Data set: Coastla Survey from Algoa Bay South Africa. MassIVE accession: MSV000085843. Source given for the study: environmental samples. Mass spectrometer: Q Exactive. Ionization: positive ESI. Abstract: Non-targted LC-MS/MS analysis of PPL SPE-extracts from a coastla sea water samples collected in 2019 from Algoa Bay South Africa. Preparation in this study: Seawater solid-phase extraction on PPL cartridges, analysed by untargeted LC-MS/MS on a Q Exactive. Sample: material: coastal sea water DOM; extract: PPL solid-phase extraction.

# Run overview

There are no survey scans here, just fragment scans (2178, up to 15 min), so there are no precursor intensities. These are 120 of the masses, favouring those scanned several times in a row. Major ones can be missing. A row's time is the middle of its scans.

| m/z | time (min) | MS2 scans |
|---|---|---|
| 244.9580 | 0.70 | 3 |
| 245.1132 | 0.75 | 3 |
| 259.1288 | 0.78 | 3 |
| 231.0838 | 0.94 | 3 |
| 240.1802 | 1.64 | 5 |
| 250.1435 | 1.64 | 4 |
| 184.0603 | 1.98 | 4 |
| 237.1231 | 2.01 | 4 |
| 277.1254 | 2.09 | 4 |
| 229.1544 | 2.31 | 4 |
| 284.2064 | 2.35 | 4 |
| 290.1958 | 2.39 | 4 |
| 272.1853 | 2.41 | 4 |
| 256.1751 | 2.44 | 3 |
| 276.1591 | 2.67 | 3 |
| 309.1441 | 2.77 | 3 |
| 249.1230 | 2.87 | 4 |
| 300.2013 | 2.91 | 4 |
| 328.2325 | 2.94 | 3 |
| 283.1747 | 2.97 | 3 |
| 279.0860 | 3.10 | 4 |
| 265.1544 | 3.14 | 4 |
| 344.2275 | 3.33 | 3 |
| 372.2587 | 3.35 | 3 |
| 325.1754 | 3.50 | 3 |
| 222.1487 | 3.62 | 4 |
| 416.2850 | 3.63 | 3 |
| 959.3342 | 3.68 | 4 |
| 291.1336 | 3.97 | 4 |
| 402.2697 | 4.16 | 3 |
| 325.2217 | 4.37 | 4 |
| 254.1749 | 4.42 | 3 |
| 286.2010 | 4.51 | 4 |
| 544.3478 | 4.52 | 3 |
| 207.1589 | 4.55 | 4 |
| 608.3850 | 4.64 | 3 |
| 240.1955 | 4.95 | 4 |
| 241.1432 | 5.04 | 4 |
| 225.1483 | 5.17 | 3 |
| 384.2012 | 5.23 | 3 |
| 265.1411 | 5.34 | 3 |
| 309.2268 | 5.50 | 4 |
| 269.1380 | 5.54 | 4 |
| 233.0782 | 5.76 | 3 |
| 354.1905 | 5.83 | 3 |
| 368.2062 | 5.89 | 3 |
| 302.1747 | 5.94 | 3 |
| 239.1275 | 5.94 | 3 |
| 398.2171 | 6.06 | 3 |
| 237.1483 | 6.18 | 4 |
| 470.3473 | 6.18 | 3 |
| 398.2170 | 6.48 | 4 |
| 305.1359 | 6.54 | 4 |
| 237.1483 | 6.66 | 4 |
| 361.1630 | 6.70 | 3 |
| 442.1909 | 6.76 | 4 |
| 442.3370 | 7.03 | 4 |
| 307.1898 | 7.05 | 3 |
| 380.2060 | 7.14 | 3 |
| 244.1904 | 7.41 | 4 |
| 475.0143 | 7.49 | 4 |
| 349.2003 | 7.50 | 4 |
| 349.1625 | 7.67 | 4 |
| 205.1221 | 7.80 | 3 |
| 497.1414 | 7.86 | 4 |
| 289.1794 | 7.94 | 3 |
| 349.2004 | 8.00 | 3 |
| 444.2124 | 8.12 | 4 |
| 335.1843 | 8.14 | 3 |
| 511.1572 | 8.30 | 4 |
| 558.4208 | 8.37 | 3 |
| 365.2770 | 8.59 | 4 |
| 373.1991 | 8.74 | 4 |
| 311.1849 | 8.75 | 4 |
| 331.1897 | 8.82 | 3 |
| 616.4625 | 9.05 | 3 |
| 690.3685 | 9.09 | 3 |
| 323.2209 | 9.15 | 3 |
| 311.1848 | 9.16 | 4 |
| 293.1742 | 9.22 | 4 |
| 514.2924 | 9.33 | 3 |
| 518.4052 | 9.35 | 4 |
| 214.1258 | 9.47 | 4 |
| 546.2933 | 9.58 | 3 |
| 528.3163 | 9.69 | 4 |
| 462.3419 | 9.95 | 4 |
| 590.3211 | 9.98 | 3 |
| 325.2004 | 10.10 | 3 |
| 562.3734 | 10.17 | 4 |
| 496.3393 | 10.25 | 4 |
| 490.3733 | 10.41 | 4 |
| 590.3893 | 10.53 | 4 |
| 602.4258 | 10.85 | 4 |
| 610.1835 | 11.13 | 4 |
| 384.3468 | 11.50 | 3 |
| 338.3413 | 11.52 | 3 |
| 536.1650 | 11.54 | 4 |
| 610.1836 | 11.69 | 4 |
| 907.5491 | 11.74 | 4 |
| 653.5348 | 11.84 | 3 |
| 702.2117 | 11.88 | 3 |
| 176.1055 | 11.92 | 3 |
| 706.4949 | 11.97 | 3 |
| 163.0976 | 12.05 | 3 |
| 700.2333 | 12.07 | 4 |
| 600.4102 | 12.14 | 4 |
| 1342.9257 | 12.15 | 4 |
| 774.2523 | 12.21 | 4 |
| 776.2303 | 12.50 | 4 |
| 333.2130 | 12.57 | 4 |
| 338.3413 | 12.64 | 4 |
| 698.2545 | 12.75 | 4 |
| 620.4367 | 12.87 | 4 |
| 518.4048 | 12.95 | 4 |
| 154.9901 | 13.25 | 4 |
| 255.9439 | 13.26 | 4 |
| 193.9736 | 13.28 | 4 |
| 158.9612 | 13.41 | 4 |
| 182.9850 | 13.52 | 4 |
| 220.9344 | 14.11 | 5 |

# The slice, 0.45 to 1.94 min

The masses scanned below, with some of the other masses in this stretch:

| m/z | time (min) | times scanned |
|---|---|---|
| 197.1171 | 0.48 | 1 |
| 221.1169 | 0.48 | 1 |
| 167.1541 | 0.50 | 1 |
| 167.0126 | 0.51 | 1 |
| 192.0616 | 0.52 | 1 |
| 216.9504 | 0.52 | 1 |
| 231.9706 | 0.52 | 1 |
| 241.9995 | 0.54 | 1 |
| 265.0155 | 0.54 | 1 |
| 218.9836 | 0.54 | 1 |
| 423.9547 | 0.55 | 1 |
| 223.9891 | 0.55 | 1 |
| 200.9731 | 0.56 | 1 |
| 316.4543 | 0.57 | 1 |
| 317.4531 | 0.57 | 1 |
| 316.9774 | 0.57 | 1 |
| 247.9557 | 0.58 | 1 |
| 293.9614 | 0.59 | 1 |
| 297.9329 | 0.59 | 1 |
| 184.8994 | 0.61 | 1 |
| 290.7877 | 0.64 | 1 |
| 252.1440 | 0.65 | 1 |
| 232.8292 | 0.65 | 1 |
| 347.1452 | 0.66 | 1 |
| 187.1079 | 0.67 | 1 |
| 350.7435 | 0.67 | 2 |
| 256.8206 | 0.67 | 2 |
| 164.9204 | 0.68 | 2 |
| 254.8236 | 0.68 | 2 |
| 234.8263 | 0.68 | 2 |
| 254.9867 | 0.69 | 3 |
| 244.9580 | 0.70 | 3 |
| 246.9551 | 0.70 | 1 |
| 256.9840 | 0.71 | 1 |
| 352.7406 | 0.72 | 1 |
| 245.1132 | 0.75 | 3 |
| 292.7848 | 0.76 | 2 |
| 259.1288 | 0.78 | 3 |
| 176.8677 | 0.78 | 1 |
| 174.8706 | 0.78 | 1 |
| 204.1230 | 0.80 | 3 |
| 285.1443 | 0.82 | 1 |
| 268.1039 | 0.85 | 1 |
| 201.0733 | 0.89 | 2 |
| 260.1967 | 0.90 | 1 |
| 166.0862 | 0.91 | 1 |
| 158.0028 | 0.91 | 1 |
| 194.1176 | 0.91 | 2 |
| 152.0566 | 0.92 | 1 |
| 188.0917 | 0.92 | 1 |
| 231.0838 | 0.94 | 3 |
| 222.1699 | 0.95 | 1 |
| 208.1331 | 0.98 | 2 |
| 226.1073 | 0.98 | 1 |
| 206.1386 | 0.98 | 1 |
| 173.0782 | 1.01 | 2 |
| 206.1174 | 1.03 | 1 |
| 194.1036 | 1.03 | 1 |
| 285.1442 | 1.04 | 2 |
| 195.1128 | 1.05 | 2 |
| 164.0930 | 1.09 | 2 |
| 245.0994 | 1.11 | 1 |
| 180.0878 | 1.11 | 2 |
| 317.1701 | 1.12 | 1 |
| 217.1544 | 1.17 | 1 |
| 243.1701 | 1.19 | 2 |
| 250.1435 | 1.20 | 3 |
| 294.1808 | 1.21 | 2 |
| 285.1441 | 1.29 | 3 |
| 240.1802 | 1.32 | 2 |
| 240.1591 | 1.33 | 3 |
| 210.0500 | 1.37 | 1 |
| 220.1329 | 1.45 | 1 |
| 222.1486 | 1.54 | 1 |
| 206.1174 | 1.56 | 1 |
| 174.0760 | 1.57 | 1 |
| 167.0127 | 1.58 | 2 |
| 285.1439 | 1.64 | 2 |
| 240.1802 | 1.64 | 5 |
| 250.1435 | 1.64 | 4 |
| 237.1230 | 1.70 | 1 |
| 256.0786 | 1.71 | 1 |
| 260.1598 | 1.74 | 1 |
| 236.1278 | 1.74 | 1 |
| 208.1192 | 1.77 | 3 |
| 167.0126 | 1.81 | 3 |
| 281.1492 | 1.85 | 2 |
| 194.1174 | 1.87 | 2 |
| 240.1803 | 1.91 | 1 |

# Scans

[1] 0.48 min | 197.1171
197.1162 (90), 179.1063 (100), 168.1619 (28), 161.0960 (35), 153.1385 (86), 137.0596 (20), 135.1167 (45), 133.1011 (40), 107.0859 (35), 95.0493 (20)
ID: [M+H]+ of C11H16O3; probably Loliolide, CC1(C)CC(O)CC2(C)OC(=O)C=C12 or a near isomer. Confidence 0.77. Class: Benzofurans.
Ranked candidates for C11H16O3 [M+H]+:
- Loliolide, CC1(C)CC(O)CC2(C)OC(=O)C=C12 40%
- none of these 60%
Peak assignments:
- 95.0493 = C6H7O+
- 107.0859 = C8H11+
- 133.1011 = C10H13+
- 135.1167 = C10H15+
- 137.0596 = C8H9O2+
- 161.0960 = C11H13O+
- 179.1063 = C11H15O2+
- 197.1162 = C11H17O3+ precursor

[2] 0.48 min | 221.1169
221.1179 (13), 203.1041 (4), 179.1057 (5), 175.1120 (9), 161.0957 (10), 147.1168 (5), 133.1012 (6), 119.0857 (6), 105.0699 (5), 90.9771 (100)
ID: Ion formula C13H17O3+; adduct and structure open. Much of the strong signal is not assigned to this ion.

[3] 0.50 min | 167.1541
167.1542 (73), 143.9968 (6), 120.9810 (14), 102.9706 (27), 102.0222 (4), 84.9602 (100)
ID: Reads as inorganic or metal-containing ion. A better scan would help confirm this. Confidence 0.78.

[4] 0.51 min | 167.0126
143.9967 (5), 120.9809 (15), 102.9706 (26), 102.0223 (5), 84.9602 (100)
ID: Reads as inorganic or metal-containing ion. Confidence 0.80.

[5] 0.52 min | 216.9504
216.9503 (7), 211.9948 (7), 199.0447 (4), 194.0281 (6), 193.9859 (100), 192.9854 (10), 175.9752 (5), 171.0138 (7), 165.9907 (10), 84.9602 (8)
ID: Reads as inorganic or metal-containing ion. Confidence 0.80.

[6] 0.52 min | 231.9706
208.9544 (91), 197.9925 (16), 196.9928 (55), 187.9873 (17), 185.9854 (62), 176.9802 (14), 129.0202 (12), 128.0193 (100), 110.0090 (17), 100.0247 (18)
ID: Reads as inorganic or metal-containing ion. A better scan would help confirm this. Confidence 0.78.

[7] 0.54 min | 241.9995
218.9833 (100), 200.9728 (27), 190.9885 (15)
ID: Reads as inorganic or metal-containing ion. Confidence 0.80.

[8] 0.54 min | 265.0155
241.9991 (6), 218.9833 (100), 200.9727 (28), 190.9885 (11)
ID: Reads as metal adduct ion. Confidence 0.66.

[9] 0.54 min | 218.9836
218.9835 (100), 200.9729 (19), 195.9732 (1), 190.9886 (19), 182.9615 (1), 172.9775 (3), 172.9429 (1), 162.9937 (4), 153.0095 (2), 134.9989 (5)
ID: Reads as inorganic or metal-containing ion. A better scan would help confirm this. Confidence 0.78.

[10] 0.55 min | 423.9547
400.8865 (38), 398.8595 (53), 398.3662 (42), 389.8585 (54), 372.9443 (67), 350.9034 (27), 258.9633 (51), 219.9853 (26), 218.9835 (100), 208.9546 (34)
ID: Reads as inorganic or metal-containing ion. Confidence 0.80.

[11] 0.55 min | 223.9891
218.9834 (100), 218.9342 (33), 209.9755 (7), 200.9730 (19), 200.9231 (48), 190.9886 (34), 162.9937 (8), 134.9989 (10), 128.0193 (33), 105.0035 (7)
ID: Reads as inorganic or metal-containing ion. A better scan would help confirm this. Confidence 0.78.

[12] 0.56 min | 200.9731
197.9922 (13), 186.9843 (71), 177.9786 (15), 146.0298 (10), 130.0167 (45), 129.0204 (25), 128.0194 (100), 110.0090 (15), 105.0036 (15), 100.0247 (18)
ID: Reads as calcium adduct ion (CaC8H3NO3+). A better scan would help confirm this. Confidence 0.91.

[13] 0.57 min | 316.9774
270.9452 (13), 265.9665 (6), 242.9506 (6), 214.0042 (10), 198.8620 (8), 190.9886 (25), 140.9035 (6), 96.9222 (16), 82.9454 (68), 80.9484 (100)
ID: Reads as inorganic or metal-containing ion. Confidence 0.80.

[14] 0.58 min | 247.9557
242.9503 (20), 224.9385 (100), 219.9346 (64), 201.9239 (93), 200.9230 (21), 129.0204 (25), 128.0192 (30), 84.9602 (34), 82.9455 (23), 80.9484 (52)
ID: Reads as inorganic or metal-containing ion. Confidence 0.80.

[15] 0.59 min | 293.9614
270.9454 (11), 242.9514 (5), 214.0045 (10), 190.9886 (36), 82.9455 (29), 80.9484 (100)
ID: Reads as inorganic or metal-containing ion. Confidence 0.80.

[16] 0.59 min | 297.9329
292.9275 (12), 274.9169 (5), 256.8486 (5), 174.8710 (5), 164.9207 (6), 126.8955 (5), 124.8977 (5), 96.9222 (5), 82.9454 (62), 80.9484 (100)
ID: Reads as inorganic or metal-containing ion. Confidence 0.80.

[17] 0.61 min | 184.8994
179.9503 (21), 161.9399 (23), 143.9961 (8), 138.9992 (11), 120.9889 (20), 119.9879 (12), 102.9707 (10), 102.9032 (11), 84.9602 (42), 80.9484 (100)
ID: Reads as inorganic or metal-containing ion. Confidence 0.80.

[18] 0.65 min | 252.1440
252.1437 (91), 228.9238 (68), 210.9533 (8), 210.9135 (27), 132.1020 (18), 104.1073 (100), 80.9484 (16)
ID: By mass alone: 132.1020 C6H14NO2+, 104.1073 C5H14NO+. Possible markers: 104.1073 (choline).

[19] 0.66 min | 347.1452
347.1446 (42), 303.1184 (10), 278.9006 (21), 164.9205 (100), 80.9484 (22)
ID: Ion formula probably C14H23N2O8+. A better scan would help confirm this. Much of the strong signal is not assigned to this ion.

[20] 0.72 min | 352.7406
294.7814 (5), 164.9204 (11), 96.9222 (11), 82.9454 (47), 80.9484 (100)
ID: Reads as inorganic or metal-containing ion. Confidence 0.80.

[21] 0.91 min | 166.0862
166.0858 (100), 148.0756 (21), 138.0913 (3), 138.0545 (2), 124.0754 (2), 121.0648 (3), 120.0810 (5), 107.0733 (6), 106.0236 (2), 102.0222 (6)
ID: C9H12NO2+; most likely C9H11NO2 as [M+H]+. No structure assigned. Confidence 0.84.
Peak assignments:
- 107.0733 = C7H9N+•
- 120.0810 = C8H10N+
- 121.0648 = C8H9O+
- 124.0754 = C7H10NO+
- 138.0545 = C7H8NO2+
- 138.0913 = C8H12NO+
- 148.0756 = C9H10NO+
- 166.0858 = C9H12NO2+ precursor

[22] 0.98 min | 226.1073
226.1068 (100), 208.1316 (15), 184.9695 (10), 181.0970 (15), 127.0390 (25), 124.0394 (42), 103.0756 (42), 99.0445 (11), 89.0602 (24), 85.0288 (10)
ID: Ranked ion formulas (unconfirmed): C11H16NO4+, score 0.84. Top candidate: [M+H]+ of C11H15NO4. If C11H16NO4+: fragments: 127.0390 C6H7O3+, 124.0394 C6H6NO2+, 103.0756 C5H11O2+, 99.0445 C5H7O2+, 89.0602 C4H9O2+, 85.0288 C4H5O2+.

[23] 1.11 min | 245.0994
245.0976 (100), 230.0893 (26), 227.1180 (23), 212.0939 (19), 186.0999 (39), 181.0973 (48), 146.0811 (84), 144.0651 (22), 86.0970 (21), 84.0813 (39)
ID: No confident match or formula.

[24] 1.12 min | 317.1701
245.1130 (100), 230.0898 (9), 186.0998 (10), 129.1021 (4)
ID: C14H25N2O6+; most likely C14H24N2O6 as [M+H]+. No structure assigned. Confidence 0.72. Class: Carboxylic acids and derivatives.
Peak assignments:
- 129.1021 = C6H13N2O+
- 245.1130 = C10H17N2O5+

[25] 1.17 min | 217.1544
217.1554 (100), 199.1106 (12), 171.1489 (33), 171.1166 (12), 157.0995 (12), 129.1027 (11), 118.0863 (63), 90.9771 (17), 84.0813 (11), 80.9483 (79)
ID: C10H21N2O3+; most likely C10H20N2O3 as [M+H]+. No structure assigned. Confidence 0.80.
Peak assignments:
- 84.0813 = C5H10N+
- 118.0863 = C5H12NO2+
- 129.1027 = C6H13N2O+
- 171.1489 = C9H19N2O+
- 217.1554 = C10H21N2O3+ precursor

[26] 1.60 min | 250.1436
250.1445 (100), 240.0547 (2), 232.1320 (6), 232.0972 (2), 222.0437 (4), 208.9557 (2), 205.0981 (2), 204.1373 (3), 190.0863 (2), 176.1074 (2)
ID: Ion formula C14H20NO3+; adduct and structure open.

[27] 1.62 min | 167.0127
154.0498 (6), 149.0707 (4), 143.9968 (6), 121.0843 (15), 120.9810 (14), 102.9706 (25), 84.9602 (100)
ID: Reads as inorganic or metal-containing ion. Confidence 0.80.

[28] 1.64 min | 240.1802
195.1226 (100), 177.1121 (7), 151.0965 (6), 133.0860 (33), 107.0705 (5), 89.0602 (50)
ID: Likely 3,6,9,12-Tetraoxatetradecan-1-ol, CCOCCOCCOCCOCCO (C10H22O5, [M+NH4]+). Confidence 0.73. Class: Organooxygen compounds.
Ranked candidates for C10H22O5 [M+NH4]+:
- 3,6,9,12-Tetraoxatetradecan-1-ol, CCOCCOCCOCCOCCO 73%
- none of these 27%
Peak assignments:
- 89.0602 = C4H9O2+
- 107.0705 = C4H11O3+
- 151.0965 = C6H15O4+
- 177.1121 = C8H17O4+
- 195.1226 = C8H19O5+

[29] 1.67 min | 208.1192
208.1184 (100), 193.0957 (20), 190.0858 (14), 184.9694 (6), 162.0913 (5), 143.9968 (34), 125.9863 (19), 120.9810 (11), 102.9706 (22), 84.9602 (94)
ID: Ion formula probably C9H14N5O+. This spectrum alone may not be enough to confirm it.

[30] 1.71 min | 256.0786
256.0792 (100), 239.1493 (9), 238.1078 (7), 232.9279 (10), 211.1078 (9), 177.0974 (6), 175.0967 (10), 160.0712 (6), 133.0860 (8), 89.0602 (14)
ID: By mass alone: 133.0860 C6H13O3+, 89.0602 C4H9O2+. Possible markers: 133.0860 (polyethylene glycol unit), 89.0602 (polyethylene glycol unit).

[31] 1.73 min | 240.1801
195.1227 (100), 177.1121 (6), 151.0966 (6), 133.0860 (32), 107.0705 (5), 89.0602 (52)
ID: Likely 3,6,9,12-Tetraoxatetradecan-1-ol, CCOCCOCCOCCOCCO (C10H22O5, [M+NH4]+). Confidence 0.73. Class: Organooxygen compounds.
Ranked candidates for C10H22O5 [M+NH4]+:
- 3,6,9,12-Tetraoxatetradecan-1-ol, CCOCCOCCOCCOCCO 73%
- none of these 27%
Peak assignments:
- 89.0602 = C4H9O2+
- 107.0705 = C4H11O3+
- 151.0966 = C6H15O4+
- 177.1121 = C8H17O4+
- 195.1227 = C8H19O5+

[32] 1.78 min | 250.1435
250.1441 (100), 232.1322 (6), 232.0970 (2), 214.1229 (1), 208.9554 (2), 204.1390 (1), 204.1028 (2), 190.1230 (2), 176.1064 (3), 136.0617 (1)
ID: Ion formula C14H20NO3+; adduct and structure open. Confidence 0.94.
Peak assignments:
- 176.1064 = C11H14NO+
- 190.1230 = C12H16NO+
- 204.1028 = C12H14NO2+
- 204.1390 = C13H18NO+
- 214.1229 = C14H16NO+
- 250.1441 = C14H20NO3+ precursor

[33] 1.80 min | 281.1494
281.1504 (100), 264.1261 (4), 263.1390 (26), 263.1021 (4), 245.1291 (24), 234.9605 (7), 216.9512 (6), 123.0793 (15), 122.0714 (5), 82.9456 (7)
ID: Ion formula C14H21N2O4+; adduct and structure open. A better scan would help confirm this. Confidence 0.98.
Peak assignments:
- 245.1291 = C14H17N2O2+
- 263.1390 = C14H19N2O3+
- 281.1504 = C14H21N2O4+ precursor

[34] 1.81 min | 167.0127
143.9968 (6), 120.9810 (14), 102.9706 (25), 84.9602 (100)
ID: Reads as inorganic or metal-containing ion. Confidence 0.80.

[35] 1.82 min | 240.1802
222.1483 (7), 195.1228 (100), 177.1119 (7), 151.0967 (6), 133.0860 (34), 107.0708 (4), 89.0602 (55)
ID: C10H26NO5+; most likely C10H22O5 as [M+NH4]+. No structure assigned. Confidence 0.94. Class: Organooxygen compounds.
Ranked candidates for C10H22O5 [M+NH4]+:
- 3,6,9,12-Tetraoxatetradecan-1-ol, CCOCCOCCOCCOCCO 43%
- none of these 57%
Peak assignments:
- 89.0602 = C4H9O2+
- 107.0708 = C4H11O3+
- 151.0967 = C6H15O4+
- 177.1119 = C8H17O4+
- 195.1228 = C8H19O5+

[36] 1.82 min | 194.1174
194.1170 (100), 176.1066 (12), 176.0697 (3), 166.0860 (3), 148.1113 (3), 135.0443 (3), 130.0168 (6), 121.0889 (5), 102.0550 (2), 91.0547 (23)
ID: C11H16NO2+; most likely C11H15NO2 as [M+H]+. No structure assigned. Confidence 0.81.
Peak assignments:
- 91.0547 = C7H7+
- 102.0550 = C4H8NO2+
- 121.0889 = C8H11N+•
- 135.0443 = C8H7O2+
- 166.0860 = C9H12NO2+
- 176.1066 = C11H14NO+
- 194.1170 = C11H16NO2+ precursor

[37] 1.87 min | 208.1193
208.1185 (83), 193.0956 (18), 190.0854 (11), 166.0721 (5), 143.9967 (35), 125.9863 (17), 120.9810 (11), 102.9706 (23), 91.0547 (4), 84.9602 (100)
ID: Ion formula probably C9H14N5O+. This spectrum alone may not be enough to confirm it.

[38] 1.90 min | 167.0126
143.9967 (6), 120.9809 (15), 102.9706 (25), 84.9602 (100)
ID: Reads as inorganic or metal-containing ion. Confidence 0.80.

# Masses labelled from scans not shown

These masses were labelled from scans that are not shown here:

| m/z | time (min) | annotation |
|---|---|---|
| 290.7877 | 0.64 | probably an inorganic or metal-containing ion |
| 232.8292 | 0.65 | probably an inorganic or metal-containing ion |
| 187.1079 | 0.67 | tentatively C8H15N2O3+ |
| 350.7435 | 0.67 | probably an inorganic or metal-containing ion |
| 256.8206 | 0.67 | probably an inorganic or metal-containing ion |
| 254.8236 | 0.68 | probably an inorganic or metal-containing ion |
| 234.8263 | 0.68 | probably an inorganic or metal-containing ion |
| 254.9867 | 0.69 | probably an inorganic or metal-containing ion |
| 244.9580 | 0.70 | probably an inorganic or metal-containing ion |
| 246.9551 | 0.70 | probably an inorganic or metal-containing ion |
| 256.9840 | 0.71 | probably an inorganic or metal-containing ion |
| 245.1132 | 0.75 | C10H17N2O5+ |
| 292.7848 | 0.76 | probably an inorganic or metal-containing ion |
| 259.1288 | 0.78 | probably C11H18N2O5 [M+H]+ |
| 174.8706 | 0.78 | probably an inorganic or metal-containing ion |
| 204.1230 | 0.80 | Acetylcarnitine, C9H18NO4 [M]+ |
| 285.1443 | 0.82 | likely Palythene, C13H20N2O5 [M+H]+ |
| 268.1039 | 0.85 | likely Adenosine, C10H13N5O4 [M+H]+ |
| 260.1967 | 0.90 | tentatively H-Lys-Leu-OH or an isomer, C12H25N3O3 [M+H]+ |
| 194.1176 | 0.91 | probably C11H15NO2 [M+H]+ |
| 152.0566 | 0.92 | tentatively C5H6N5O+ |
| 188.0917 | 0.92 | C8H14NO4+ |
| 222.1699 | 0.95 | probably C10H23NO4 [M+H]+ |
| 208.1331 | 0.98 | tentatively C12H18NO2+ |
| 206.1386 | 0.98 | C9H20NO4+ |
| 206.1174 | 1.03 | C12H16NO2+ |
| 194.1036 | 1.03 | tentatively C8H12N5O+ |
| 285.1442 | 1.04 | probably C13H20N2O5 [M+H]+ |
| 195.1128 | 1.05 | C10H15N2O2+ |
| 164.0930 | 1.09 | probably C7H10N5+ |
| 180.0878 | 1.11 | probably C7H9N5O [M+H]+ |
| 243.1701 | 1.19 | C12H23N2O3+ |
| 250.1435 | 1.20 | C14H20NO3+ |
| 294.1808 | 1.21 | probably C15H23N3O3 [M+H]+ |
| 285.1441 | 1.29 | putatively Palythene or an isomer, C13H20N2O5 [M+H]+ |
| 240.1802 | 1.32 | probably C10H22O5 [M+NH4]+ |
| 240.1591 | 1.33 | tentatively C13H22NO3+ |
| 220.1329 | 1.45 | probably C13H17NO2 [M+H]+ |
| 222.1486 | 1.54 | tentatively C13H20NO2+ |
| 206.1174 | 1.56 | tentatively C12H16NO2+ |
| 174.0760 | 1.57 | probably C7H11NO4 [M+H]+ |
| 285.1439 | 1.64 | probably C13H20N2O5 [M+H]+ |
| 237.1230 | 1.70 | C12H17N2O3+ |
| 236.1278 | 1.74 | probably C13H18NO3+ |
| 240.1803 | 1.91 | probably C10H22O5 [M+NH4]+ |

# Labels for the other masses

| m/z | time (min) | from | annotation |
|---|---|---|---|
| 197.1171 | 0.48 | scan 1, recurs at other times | likely Loliolide or an isomer, C11H16O3 [M+H]+ (perhaps background, or a peak's tail) |
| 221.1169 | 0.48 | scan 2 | probably C13H17O3+ (the spectrum may be mixed) |
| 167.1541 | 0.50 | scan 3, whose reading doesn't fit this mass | unknown |
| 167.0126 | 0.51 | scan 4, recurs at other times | probably an inorganic or metal-containing ion (perhaps background, or a peak's tail) |
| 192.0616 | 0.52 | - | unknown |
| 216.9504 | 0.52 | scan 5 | probably an inorganic or metal-containing ion |
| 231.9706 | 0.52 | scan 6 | probably an inorganic or metal-containing ion |
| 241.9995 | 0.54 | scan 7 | probably an inorganic or metal-containing ion |
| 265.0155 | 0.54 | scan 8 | probably a metal adduct ion |
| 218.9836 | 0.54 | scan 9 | probably an inorganic or metal-containing ion |
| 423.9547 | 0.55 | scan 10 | probably an inorganic or metal-containing ion |
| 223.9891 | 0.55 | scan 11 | probably an inorganic or metal-containing ion |
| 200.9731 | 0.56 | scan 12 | probably a calcium adduct ion |
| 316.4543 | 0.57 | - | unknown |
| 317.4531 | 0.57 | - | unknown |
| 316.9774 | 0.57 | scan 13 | probably an inorganic or metal-containing ion |
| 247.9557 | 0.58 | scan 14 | probably an inorganic or metal-containing ion |
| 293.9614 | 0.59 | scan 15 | probably an inorganic or metal-containing ion |
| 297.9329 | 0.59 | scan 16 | probably an inorganic or metal-containing ion |
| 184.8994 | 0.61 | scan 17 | probably an inorganic or metal-containing ion |
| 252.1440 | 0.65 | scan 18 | unknown |
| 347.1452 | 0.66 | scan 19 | tentatively C14H23N2O8+ (the spectrum may be mixed) |
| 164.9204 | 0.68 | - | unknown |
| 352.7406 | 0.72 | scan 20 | probably an inorganic or metal-containing ion |
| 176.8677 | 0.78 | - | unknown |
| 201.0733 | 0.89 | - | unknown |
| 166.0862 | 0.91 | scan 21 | probably C9H11NO2 [M+H]+ |
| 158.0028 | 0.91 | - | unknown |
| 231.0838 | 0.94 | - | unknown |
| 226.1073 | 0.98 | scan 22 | unknown |
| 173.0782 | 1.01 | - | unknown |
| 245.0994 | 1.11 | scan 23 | unknown |
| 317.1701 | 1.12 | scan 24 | probably C14H24N2O6 [M+H]+ |
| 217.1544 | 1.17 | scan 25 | probably C10H20N2O3 [M+H]+ |
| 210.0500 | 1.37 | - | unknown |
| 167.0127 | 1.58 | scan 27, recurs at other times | probably an inorganic or metal-containing ion (perhaps background, or a peak's tail) |
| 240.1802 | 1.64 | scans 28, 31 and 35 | likely 3,6,9,12-Tetraoxatetradecan-1-ol, C10H22O5 [M+NH4]+, usually a lab contaminant |
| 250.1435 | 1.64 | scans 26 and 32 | probably C14H20NO3+ |
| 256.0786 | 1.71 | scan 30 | unknown |
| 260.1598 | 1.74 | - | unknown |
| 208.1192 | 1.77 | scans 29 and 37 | tentatively C9H14N5O+ |
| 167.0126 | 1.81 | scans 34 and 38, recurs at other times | probably an inorganic or metal-containing ion (perhaps background, or a peak's tail) |
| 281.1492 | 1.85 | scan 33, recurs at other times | probably C14H21N2O4+ (perhaps background, or a peak's tail) |
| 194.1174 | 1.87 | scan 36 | probably C11H15NO2 [M+H]+ |